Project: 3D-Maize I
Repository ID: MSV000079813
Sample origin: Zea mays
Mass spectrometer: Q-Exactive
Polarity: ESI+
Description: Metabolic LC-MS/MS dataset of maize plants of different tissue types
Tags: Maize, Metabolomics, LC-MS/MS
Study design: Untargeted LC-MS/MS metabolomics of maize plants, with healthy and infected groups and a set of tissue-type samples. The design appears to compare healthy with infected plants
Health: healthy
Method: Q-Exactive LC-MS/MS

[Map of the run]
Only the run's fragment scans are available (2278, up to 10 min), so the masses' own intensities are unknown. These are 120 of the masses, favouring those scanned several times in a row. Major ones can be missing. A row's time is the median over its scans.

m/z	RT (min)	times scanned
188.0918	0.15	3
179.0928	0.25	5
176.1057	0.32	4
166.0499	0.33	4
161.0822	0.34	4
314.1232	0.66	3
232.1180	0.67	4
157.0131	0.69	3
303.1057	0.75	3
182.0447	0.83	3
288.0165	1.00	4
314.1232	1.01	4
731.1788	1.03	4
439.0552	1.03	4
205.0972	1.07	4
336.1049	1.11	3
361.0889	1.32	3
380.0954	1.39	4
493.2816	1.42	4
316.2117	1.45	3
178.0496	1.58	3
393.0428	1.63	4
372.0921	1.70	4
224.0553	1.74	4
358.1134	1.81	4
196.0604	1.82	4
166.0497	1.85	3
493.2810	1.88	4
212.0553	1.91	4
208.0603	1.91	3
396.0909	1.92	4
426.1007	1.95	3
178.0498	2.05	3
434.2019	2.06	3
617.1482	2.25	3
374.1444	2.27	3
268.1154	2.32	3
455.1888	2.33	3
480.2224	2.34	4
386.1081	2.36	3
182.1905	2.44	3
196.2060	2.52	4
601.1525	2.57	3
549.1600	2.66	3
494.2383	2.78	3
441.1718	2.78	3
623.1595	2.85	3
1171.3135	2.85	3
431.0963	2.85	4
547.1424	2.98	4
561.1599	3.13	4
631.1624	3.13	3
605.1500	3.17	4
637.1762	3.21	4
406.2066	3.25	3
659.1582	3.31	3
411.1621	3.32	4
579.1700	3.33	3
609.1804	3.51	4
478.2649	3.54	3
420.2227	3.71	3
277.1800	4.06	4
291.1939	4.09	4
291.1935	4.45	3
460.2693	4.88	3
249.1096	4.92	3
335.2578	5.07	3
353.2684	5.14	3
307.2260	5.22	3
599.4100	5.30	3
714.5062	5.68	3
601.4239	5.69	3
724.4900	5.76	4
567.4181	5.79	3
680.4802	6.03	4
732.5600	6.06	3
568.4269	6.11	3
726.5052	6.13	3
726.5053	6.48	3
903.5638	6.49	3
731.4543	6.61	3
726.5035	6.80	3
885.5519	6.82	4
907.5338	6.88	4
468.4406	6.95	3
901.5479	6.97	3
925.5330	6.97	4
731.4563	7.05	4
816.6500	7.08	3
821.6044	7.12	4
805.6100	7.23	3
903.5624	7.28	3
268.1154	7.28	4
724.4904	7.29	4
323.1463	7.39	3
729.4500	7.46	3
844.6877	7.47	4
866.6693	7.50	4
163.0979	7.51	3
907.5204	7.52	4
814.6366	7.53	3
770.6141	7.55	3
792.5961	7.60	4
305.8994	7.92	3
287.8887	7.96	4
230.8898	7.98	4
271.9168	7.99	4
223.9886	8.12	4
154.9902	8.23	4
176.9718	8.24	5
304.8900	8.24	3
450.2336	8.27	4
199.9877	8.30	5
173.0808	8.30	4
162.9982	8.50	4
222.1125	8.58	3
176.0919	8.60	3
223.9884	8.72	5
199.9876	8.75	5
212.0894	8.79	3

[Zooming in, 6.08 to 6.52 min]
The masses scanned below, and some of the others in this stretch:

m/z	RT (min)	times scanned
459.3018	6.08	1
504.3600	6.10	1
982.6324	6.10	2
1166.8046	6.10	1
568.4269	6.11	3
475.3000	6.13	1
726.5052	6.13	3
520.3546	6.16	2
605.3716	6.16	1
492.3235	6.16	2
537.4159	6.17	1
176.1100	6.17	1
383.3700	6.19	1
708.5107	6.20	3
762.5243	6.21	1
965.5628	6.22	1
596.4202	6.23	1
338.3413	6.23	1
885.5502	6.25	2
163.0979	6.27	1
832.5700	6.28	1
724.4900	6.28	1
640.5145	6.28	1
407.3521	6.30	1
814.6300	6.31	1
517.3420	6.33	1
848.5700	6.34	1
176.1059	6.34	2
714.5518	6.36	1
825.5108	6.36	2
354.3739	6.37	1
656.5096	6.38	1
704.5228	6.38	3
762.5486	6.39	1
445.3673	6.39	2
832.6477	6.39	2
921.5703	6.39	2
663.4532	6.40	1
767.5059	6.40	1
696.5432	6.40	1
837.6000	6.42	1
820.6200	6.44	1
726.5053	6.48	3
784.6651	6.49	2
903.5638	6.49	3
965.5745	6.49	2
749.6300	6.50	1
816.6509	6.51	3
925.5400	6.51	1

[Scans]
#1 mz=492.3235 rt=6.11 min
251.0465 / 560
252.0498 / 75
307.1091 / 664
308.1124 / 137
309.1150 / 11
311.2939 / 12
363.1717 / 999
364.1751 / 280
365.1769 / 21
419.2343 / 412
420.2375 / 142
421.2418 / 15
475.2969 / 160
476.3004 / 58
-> Tentatively bis(2,4-ditert-butylphenyl) hydrogen phosphate, CC(C)(C)c1ccc(OP(=O)(O)Oc2ccc(C(C)(C)C)cc2C(C)(C)C)c(C(C)(C)C)c1 (C28H43O4P, [M+NH4]+). Estimated probability 0.64.
Peak assignments: 251.0465 C12H12O4P+; 307.1091 C16H20O4P+ (loss of C12H27N); 363.1717 C20H28O4P+ (loss of C8H19N); 419.2343 C24H36O4P+ (loss of C4H11N); 475.2969 C28H44O4P+ (loss of NH3)
Ranked candidates for C28H43O4P [M+NH4]+: bis(2,4-ditert-butylphenyl) hydrogen phosphate, CC(C)(C)c1ccc(OP(=O)(O)Oc2ccc(C(C)(C)C)cc2C(C)(C)C)c(C(C)(C)C)c1 (0.64); bis(2,6-ditert-butylphenyl) hydrogen phosphate, CC(C)(C)c1cccc(C(C)(C)C)c1OP(=O)(O)Oc1c(C(C)(C)C)cccc1C(C)(C)C (0.04); bis(3,5-ditert-butylphenyl) hydrogen phosphate, CC(C)(C)c1cc(OP(=O)(O)Oc2cc(C(C)(C)C)cc(C(C)(C)C)c2)cc(C(C)(C)C)c1 (0.03); something else (0.29)

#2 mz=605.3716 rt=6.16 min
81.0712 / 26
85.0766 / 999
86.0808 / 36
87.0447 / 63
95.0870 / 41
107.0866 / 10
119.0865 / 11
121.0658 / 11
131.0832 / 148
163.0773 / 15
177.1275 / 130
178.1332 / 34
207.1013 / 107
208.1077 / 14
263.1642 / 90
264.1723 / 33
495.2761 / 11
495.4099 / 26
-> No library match. Formula: undetermined. Small ions: 87.0447 C4H7O2+, 85.0766 C4H9N2+.

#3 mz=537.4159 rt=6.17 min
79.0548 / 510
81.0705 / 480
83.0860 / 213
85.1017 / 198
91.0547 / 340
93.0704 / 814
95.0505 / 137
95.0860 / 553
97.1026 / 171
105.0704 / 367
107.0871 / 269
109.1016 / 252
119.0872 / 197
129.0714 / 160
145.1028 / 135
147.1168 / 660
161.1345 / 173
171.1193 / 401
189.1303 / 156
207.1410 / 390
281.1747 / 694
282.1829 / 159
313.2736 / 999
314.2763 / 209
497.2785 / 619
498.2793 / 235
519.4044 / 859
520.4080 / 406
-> Ion formula probably C32H57O6+.
Peak assignments: 79.0548 C6H7+; 81.0705 C6H9+; 83.0860 C6H11+; 85.1017 C6H13+; 91.0547 C7H7+; 93.0704 C7H9+; 95.0860 C7H11+; 105.0704 C8H9+; 109.1016 C8H13+; 147.1168 C11H15+; 281.1747 C16H25O4+; 282.1829 C16H26O4+•; 313.2736 C19H37O3+; 519.4044 C32H55O5+ (loss of H2O)

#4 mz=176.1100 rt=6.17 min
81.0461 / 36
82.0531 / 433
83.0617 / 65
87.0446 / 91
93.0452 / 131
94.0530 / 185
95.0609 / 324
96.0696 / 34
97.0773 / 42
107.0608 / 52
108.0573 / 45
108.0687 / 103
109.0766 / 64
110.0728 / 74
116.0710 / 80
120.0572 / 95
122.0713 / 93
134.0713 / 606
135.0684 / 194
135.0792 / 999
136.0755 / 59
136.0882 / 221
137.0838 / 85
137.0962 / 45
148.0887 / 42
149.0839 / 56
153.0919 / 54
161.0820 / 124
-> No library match. Formula: undetermined.

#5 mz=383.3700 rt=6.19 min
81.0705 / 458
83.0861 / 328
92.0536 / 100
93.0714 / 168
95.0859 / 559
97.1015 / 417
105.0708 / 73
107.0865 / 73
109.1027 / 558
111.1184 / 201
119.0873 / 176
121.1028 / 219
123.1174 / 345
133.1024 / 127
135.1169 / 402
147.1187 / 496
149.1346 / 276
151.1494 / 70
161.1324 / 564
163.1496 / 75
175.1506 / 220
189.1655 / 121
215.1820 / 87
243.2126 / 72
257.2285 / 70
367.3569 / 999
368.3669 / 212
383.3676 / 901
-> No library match. Formula: undetermined. Small ions: 161.1324 C12H17+, 135.1169 C10H15+, 123.1174 C9H15+, 105.0708 C8H9+, 97.1015 C7H13+, 95.0859 C7H11+, 83.0861 C6H11+, 81.0705 C6H9+.

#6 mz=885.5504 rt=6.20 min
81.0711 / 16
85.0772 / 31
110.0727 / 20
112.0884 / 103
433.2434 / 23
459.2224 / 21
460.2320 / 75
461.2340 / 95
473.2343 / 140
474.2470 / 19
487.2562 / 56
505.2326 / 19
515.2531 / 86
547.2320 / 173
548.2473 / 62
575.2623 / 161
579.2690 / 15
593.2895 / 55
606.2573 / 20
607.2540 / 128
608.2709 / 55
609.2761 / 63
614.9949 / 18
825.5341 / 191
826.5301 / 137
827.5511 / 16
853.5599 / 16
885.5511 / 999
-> Ion formula probably C55H73N4O6+. A better scan would help confirm this. Estimated probability 0.81.
Peak assignments: 433.2434 C22H33N4O5+; 459.2224 C23H31N4O6+; 460.2320 C23H32N4O6+•; 474.2470 C24H34N4O6+•; 487.2562 C25H35N4O6+; 505.2326 C29H33N2O6+; 515.2531 C31H35N2O5+; 547.2320 C33H31N4O4+; 593.2895 C38H41O6+; 607.2540 C35H35N4O6+; 825.5341 C53H69N4O4+ (loss of C2H4O2); 826.5301 C54H70N2O5+•; 827.5511 C53H71N4O4+ (loss of C2H2O2); 885.5511 C55H73N4O6+ precursor
Ranked candidates for C55H72N4O6 [M+H]+: C=CC1=C(C)C2=NC1=CC1=NC(=C(CC)C1=CO)C=C1N=C3C(=C1C)C(=O)C(C(=O)OC)C3=C1NC(=C2)C(C)C1CCC(=O)OCC=C(C)CCCC(C)CCCC(C)CCCC(C)C (0.04); CCC1c2cc3[nH]c4c(c3C)C(=O)C(C(=O)OC)=c4c3nc(cc4[nH]c(cc(n2)C1C)c(=C(C)O)c4C)C(C)C3CCC(=O)OCC=C(C)CCCC(C)CCC=C(C)CCC=C(C)C (0.04); C=Cc1c(C)c2cc3nc(c4c5[nH]c(cc6nc(cc1[nH]2)C(C)=C6CC)c(C)c5C(=O)C4C(=O)OC)C(CCC(=O)OCC=C(C)CCCC(C)CCC(=O)C(C)CCCC(C)C)C3C (in silico) (0.03); something else (0.89)

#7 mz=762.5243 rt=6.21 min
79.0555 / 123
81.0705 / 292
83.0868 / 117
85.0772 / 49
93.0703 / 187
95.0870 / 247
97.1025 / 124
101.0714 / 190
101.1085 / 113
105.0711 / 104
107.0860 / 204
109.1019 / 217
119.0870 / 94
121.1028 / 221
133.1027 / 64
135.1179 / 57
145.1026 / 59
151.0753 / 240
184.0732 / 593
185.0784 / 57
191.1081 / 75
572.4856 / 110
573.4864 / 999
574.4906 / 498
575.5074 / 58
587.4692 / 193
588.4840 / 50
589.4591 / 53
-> Ion formula probably C40H77NO10P+. A better scan would help confirm this. Estimated probability 0.74.
Peak assignments: 81.0705 C6H9+; 93.0703 C7H9+; 107.0860 C8H11+; 109.1019 C8H13+; 135.1179 C10H15+; 151.0753 C9H11O2+; 184.0732 C5H15NO4P+; 573.4864 C37H65O4+; 587.4692 C37H63O5+; 588.4840 C33H66NO7+ (loss of C7H11O3P); 589.4591 C33H66O6P+ (loss of C7H11NO4)

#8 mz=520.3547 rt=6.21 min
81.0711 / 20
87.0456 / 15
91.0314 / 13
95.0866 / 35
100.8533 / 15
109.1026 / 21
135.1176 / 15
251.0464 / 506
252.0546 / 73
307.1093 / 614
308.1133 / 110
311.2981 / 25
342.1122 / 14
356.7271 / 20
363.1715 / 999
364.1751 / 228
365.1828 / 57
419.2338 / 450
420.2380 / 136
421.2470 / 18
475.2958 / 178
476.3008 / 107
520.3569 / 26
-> Tentatively bis(2,4-ditert-butylphenyl) ethyl phosphate, CCOP(=O)(Oc1ccc(C(C)(C)C)cc1C(C)(C)C)Oc1ccc(C(C)(C)C)cc1C(C)(C)C (C30H47O4P, [M+NH4]+). Estimated probability 0.67.
Peak assignments: 251.0464 C12H12O4P+; 307.1093 C16H20O4P+; 363.1715 C20H28O4P+ (loss of C10H23N); 419.2338 C24H36O4P+ (loss of C6H15N); 475.2958 C28H44O4P+ (loss of C2H7N); 520.3569 C30H51NO4P+ precursor
Ranked candidates for C30H47O4P [M+NH4]+: bis(2,4-ditert-butylphenyl) ethyl phosphate, CCOP(=O)(Oc1ccc(C(C)(C)C)cc1C(C)(C)C)Oc1ccc(C(C)(C)C)cc1C(C)(C)C (0.67); something else (0.33)

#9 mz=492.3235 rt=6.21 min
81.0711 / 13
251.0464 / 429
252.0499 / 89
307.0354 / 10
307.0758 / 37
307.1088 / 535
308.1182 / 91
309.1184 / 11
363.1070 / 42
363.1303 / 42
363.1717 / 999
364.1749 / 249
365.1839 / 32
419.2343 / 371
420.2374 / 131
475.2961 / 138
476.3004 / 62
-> Tentatively bis(2,4-ditert-butylphenyl) hydrogen phosphate, CC(C)(C)c1ccc(OP(=O)(O)Oc2ccc(C(C)(C)C)cc2C(C)(C)C)c(C(C)(C)C)c1 (C28H43O4P, [M+NH4]+). Estimated probability 0.63.
Peak assignments: 251.0464 C12H12O4P+; 307.1088 C16H20O4P+ (loss of C12H27N); 363.1717 C20H28O4P+ (loss of C8H19N); 419.2343 C24H36O4P+ (loss of C4H11N); 475.2961 C28H44O4P+ (loss of NH3)
Ranked candidates for C28H43O4P [M+NH4]+: bis(2,4-ditert-butylphenyl) hydrogen phosphate, CC(C)(C)c1ccc(OP(=O)(O)Oc2ccc(C(C)(C)C)cc2C(C)(C)C)c(C(C)(C)C)c1 (0.63); bis(2,6-ditert-butylphenyl) hydrogen phosphate, CC(C)(C)c1cccc(C(C)(C)C)c1OP(=O)(O)Oc1c(C(C)(C)C)cccc1C(C)(C)C (0.04); bis(3,5-ditert-butylphenyl) hydrogen phosphate, CC(C)(C)c1cc(OP(=O)(O)Oc2cc(C(C)(C)C)cc(C(C)(C)C)c2)cc(C(C)(C)C)c1 (0.03); something else (0.30)

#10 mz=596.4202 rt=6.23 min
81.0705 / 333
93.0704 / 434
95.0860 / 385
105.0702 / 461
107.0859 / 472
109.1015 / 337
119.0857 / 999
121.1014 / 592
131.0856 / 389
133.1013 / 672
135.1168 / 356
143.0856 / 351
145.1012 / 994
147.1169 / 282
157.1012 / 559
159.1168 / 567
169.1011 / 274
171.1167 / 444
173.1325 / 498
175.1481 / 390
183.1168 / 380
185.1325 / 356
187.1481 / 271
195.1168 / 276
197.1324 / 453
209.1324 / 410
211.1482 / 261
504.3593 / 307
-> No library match. Formula: undetermined. Small ions: 173.1325 C13H17+, 171.1167 C13H15+, 169.1011 C13H13+, 159.1168 C12H15+, 157.1012 C12H13+, 147.1169 C11H15+, 145.1012 C11H13+, 143.0856 C11H11+, 135.1168 C10H15+, 133.1013 C10H13+, 131.0856 C10H11+, 119.0857 C9H11+, 109.1015 C8H13+, 107.0859 C8H11+, 105.0702 C8H9+, 95.0860 C7H11+, 93.0704 C7H9+, 81.0705 C6H9+.

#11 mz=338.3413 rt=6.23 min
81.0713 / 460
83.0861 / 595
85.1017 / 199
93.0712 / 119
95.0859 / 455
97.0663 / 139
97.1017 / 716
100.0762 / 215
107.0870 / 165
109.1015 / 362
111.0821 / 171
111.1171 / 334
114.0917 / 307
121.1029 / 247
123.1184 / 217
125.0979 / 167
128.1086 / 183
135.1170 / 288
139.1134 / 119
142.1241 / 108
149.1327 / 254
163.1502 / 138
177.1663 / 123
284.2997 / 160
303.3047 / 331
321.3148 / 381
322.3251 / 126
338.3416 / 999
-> C22H44NO+; most likely C22H43NO as [M+H]+. No structure assigned. Estimated probability 0.97. Class: Fatty Acyls.
Peak assignments: 83.0861 C6H11+; 85.1017 C6H13+; 95.0859 C7H11+; 97.1017 C7H13+; 100.0762 C5H10NO+; 109.1015 C8H13+; 111.1171 C8H15+; 114.0917 C6H12NO+; 135.1170 C10H15+; 149.1327 C11H17+; 303.3047 C22H39+ (loss of H2O + NH3); 321.3148 C22H41O+ (loss of NH3); 338.3416 C22H44NO+ precursor

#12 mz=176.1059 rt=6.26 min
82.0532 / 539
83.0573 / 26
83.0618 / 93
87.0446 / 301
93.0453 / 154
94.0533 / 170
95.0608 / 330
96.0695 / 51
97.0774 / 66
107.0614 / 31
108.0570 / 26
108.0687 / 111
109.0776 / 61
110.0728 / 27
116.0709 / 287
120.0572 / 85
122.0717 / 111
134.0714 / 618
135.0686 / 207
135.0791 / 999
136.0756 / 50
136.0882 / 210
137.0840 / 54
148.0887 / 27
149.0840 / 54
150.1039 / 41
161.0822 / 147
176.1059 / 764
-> Ion formula probably C11H14NO+. A better scan would help confirm this.

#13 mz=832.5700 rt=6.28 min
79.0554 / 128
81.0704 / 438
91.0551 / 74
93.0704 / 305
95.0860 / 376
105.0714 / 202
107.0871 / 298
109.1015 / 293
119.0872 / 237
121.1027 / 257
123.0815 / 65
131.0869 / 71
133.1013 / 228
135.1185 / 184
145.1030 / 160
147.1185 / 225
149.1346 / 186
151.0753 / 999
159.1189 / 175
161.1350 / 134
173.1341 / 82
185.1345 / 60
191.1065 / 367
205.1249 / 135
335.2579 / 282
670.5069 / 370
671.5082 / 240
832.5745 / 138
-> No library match. Formula: undetermined. Small ions: 133.1013 C10H13+, 109.1015 C8H13+, 95.0860 C7H11+, 93.0704 C7H9+, 91.0551 C7H7+, 81.0704 C6H9+.

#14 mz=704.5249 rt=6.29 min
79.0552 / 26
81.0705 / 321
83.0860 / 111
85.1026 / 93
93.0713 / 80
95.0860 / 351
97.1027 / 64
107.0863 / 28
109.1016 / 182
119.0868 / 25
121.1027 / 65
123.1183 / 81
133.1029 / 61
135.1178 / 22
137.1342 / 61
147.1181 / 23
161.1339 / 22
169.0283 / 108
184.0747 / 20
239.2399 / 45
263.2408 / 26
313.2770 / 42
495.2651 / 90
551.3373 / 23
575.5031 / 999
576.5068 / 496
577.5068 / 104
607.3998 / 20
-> C38H75NO8P+; most likely C38H71O8P as [M+NH4]+. No structure assigned. Estimated probability 0.96.
Peak assignments: 81.0705 C6H9+; 83.0860 C6H11+; 95.0860 C7H11+; 109.1016 C8H13+; 575.5031 C37H67O4+

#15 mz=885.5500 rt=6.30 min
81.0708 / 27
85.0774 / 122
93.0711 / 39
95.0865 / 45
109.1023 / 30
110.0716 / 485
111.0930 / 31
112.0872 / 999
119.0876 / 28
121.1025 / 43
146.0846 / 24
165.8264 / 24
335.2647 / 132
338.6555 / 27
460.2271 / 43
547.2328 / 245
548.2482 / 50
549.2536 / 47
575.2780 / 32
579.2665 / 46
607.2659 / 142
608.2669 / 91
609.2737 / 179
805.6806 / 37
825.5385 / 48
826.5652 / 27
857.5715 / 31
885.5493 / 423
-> Ion formula probably C55H73N4O6+. A better scan would help confirm this. Estimated probability 0.77.
Peak assignments: 95.0865 C7H11+; 110.0716 C5H8N3+; 112.0872 C5H10N3+; 335.2647 C15H35N4O4+; 460.2271 C32H30NO2+; 547.2328 C33H31N4O4+; 607.2659 C36H37N3O6+•; 609.2737 C35H37N4O6+; 885.5493 C55H73N4O6+ precursor
Ranked candidates for C55H72N4O6 [M+H]+: C=CC1=C(C)C2=NC1=CC1=NC(=C(CC)C1=CO)C=C1N=C3C(=C1C)C(=O)C(C(=O)OC)C3=C1NC(=C2)C(C)C1CCC(=O)OCC=C(C)CCCC(C)CCCC(C)CCCC(C)C (0.04); CCC1c2cc3[nH]c4c(c3C)C(=O)C(C(=O)OC)=c4c3nc(cc4[nH]c(cc(n2)C1C)c(=C(C)O)c4C)C(C)C3CCC(=O)OCC=C(C)CCCC(C)CCC=C(C)CCC=C(C)C (0.04); C=Cc1c(C)c2cc3nc(c4c5[nH]c(cc6nc(cc1[nH]2)C(C)=C6CC)c(C)c5C(=O)C4C(=O)OC)C(CCC(=O)OCC=C(C)CCCC(C)CCC(=O)C(C)CCCC(C)C)C3C (in silico) (0.03); something else (0.89)

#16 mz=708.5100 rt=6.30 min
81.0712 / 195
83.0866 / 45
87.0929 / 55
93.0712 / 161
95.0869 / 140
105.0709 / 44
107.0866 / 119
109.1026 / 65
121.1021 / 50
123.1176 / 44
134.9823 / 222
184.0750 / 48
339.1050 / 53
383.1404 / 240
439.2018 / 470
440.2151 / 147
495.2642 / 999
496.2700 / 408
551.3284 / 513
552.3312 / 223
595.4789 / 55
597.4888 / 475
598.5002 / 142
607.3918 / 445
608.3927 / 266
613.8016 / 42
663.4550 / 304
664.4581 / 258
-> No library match. Formula: undetermined. Neutral losses: C2H7N to 663.4550.

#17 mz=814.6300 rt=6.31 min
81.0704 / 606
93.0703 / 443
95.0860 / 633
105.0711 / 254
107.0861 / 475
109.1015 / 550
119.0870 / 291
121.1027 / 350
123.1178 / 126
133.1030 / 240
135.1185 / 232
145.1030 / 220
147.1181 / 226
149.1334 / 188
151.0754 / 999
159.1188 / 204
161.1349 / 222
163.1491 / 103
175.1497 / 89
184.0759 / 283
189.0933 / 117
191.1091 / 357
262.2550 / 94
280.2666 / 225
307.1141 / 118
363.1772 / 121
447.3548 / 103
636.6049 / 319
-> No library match. Formula: undetermined. Small ions: 163.1491 C12H19+, 149.1334 C11H17+, 123.1178 C9H15+, 109.1015 C8H13+, 107.0861 C8H11+, 95.0860 C7H11+, 93.0703 C7H9+, 81.0704 C6H9+.

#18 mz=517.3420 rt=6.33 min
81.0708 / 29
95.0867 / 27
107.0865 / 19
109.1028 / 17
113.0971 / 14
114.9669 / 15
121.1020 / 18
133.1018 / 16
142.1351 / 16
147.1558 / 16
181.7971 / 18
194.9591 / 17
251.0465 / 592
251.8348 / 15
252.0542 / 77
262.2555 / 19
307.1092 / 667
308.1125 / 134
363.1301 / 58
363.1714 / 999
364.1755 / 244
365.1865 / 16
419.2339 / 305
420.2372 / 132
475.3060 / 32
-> C31H50O4P+; most likely C31H49O4P as [M+H]+. No structure assigned. Estimated probability 0.94. Class: Organic phosphoric acids and derivatives.
Peak assignments: 251.0465 C12H12O4P+; 307.1092 C16H20O4P+; 363.1714 C20H28O4P+ (loss of C11H22); 419.2339 C24H36O4P+ (loss of C7H14)
Ranked candidates for C31H49O4P [M+H]+: CC(C)OP(=O)(Oc1ccc(C(C)(C)C)cc1C(C)(C)C)Oc1ccc(C(C)(C)C)cc1C(C)(C)C (in silico) (0.14); CCCOP(=O)(Oc1ccc(C(C)(C)C)cc1C(C)(C)C)Oc1ccc(C(C)(C)C)cc1C(C)(C)C (in silico) (0.06); something else (0.80)

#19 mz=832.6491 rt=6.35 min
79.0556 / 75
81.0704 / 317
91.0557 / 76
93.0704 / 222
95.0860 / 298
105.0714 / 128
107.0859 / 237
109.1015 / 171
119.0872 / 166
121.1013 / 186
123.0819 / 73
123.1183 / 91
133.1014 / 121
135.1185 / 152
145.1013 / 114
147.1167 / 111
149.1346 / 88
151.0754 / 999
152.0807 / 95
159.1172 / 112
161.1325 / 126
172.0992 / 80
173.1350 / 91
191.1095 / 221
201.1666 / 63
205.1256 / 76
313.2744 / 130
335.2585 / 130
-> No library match. Formula: undetermined. Small ions: 161.1325 C12H17+, 159.1172 C12H15+, 147.1167 C11H15+, 145.1013 C11H13+, 133.1014 C10H13+, 109.1015 C8H13+, 107.0859 C8H11+, 95.0860 C7H11+, 93.0704 C7H9+, 81.0704 C6H9+.

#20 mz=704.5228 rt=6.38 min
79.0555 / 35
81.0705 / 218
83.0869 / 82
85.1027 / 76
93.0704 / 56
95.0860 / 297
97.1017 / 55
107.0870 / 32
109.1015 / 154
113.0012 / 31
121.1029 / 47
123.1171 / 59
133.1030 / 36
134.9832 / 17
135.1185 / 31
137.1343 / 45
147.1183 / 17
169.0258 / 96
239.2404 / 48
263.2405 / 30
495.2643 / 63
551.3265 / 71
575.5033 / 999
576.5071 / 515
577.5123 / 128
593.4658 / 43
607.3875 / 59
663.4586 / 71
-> C38H75NO8P+; most likely C38H71O8P as [M+NH4]+. No structure assigned. Estimated probability 0.96.
Peak assignments: 81.0705 C6H9+; 93.0704 C7H9+; 95.0860 C7H11+; 97.1017 C7H13+; 109.1015 C8H13+; 123.1171 C9H15+; 169.0258 C4H10O5P+; 575.5033 C37H67O4+

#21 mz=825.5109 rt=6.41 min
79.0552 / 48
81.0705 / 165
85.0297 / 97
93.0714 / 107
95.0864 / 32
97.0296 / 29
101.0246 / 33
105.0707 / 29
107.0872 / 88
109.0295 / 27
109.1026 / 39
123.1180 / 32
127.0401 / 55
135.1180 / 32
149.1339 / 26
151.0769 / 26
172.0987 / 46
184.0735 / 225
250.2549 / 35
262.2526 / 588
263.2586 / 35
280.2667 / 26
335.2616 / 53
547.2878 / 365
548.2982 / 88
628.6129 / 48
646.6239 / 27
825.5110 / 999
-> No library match. Formula: undetermined. Small ions: 95.0864 C7H11+, 81.0705 C6H9+, 79.0552 C6H7+.

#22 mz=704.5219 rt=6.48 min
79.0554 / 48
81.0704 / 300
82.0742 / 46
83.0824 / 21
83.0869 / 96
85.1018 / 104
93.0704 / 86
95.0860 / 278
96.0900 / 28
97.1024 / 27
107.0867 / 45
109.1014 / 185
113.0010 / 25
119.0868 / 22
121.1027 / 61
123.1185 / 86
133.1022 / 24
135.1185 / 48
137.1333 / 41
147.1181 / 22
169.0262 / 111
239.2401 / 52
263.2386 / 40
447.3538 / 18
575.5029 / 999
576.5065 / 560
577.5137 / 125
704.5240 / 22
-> C38H75NO8P+; most likely C38H71O8P as [M+NH4]+. No structure assigned. Estimated probability 0.96.
Peak assignments: 81.0704 C6H9+; 85.1018 C6H13+; 93.0704 C7H9+; 95.0860 C7H11+; 109.1014 C8H13+; 137.1333 C10H17+; 169.0262 C4H10O5P+; 575.5029 C37H67O4+; 704.5240 C38H75NO8P+ precursor

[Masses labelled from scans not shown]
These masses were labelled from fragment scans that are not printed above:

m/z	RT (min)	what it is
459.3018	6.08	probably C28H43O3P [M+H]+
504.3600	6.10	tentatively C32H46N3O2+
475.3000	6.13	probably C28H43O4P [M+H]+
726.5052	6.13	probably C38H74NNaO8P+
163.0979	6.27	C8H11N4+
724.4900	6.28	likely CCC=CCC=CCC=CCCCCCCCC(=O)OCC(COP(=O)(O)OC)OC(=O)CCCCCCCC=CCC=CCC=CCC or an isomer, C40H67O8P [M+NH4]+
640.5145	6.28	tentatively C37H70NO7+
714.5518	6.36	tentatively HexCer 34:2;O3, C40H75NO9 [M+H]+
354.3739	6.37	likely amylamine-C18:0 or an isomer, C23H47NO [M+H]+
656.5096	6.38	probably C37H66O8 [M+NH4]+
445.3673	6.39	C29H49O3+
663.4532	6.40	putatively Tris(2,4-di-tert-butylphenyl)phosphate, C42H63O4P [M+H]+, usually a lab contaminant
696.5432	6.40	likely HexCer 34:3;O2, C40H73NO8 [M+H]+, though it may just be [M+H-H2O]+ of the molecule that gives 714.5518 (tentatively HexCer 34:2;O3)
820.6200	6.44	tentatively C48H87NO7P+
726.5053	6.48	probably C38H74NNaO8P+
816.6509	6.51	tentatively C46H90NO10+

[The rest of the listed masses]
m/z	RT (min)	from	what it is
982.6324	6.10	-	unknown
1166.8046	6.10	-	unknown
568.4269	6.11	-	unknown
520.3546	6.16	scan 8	tentatively bis(2,4-ditert-butylphenyl) ethyl phosphate, C30H47O4P [M+NH4]+, usually a lab contaminant
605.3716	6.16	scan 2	unknown
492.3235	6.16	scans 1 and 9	tentatively bis(2,4-ditert-butylphenyl) hydrogen phosphate, C28H43O4P [M+NH4]+, usually a lab contaminant
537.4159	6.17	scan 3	tentatively C32H57O6+
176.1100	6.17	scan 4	unknown
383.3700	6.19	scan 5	unknown
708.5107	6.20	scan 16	unknown
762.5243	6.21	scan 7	tentatively C40H77NO10P+
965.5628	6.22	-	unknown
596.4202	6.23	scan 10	unknown
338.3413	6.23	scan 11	probably C22H43NO [M+H]+
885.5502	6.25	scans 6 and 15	tentatively C55H73N4O6+
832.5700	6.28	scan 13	unknown
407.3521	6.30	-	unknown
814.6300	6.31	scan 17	unknown
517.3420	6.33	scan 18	probably C31H49O4P [M+H]+
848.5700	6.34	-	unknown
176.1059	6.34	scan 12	tentatively C11H14NO+
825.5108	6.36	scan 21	unknown
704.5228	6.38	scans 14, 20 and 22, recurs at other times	probably C38H71O8P [M+NH4]+ (perhaps background, or a peak's tail)
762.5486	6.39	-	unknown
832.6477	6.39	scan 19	unknown
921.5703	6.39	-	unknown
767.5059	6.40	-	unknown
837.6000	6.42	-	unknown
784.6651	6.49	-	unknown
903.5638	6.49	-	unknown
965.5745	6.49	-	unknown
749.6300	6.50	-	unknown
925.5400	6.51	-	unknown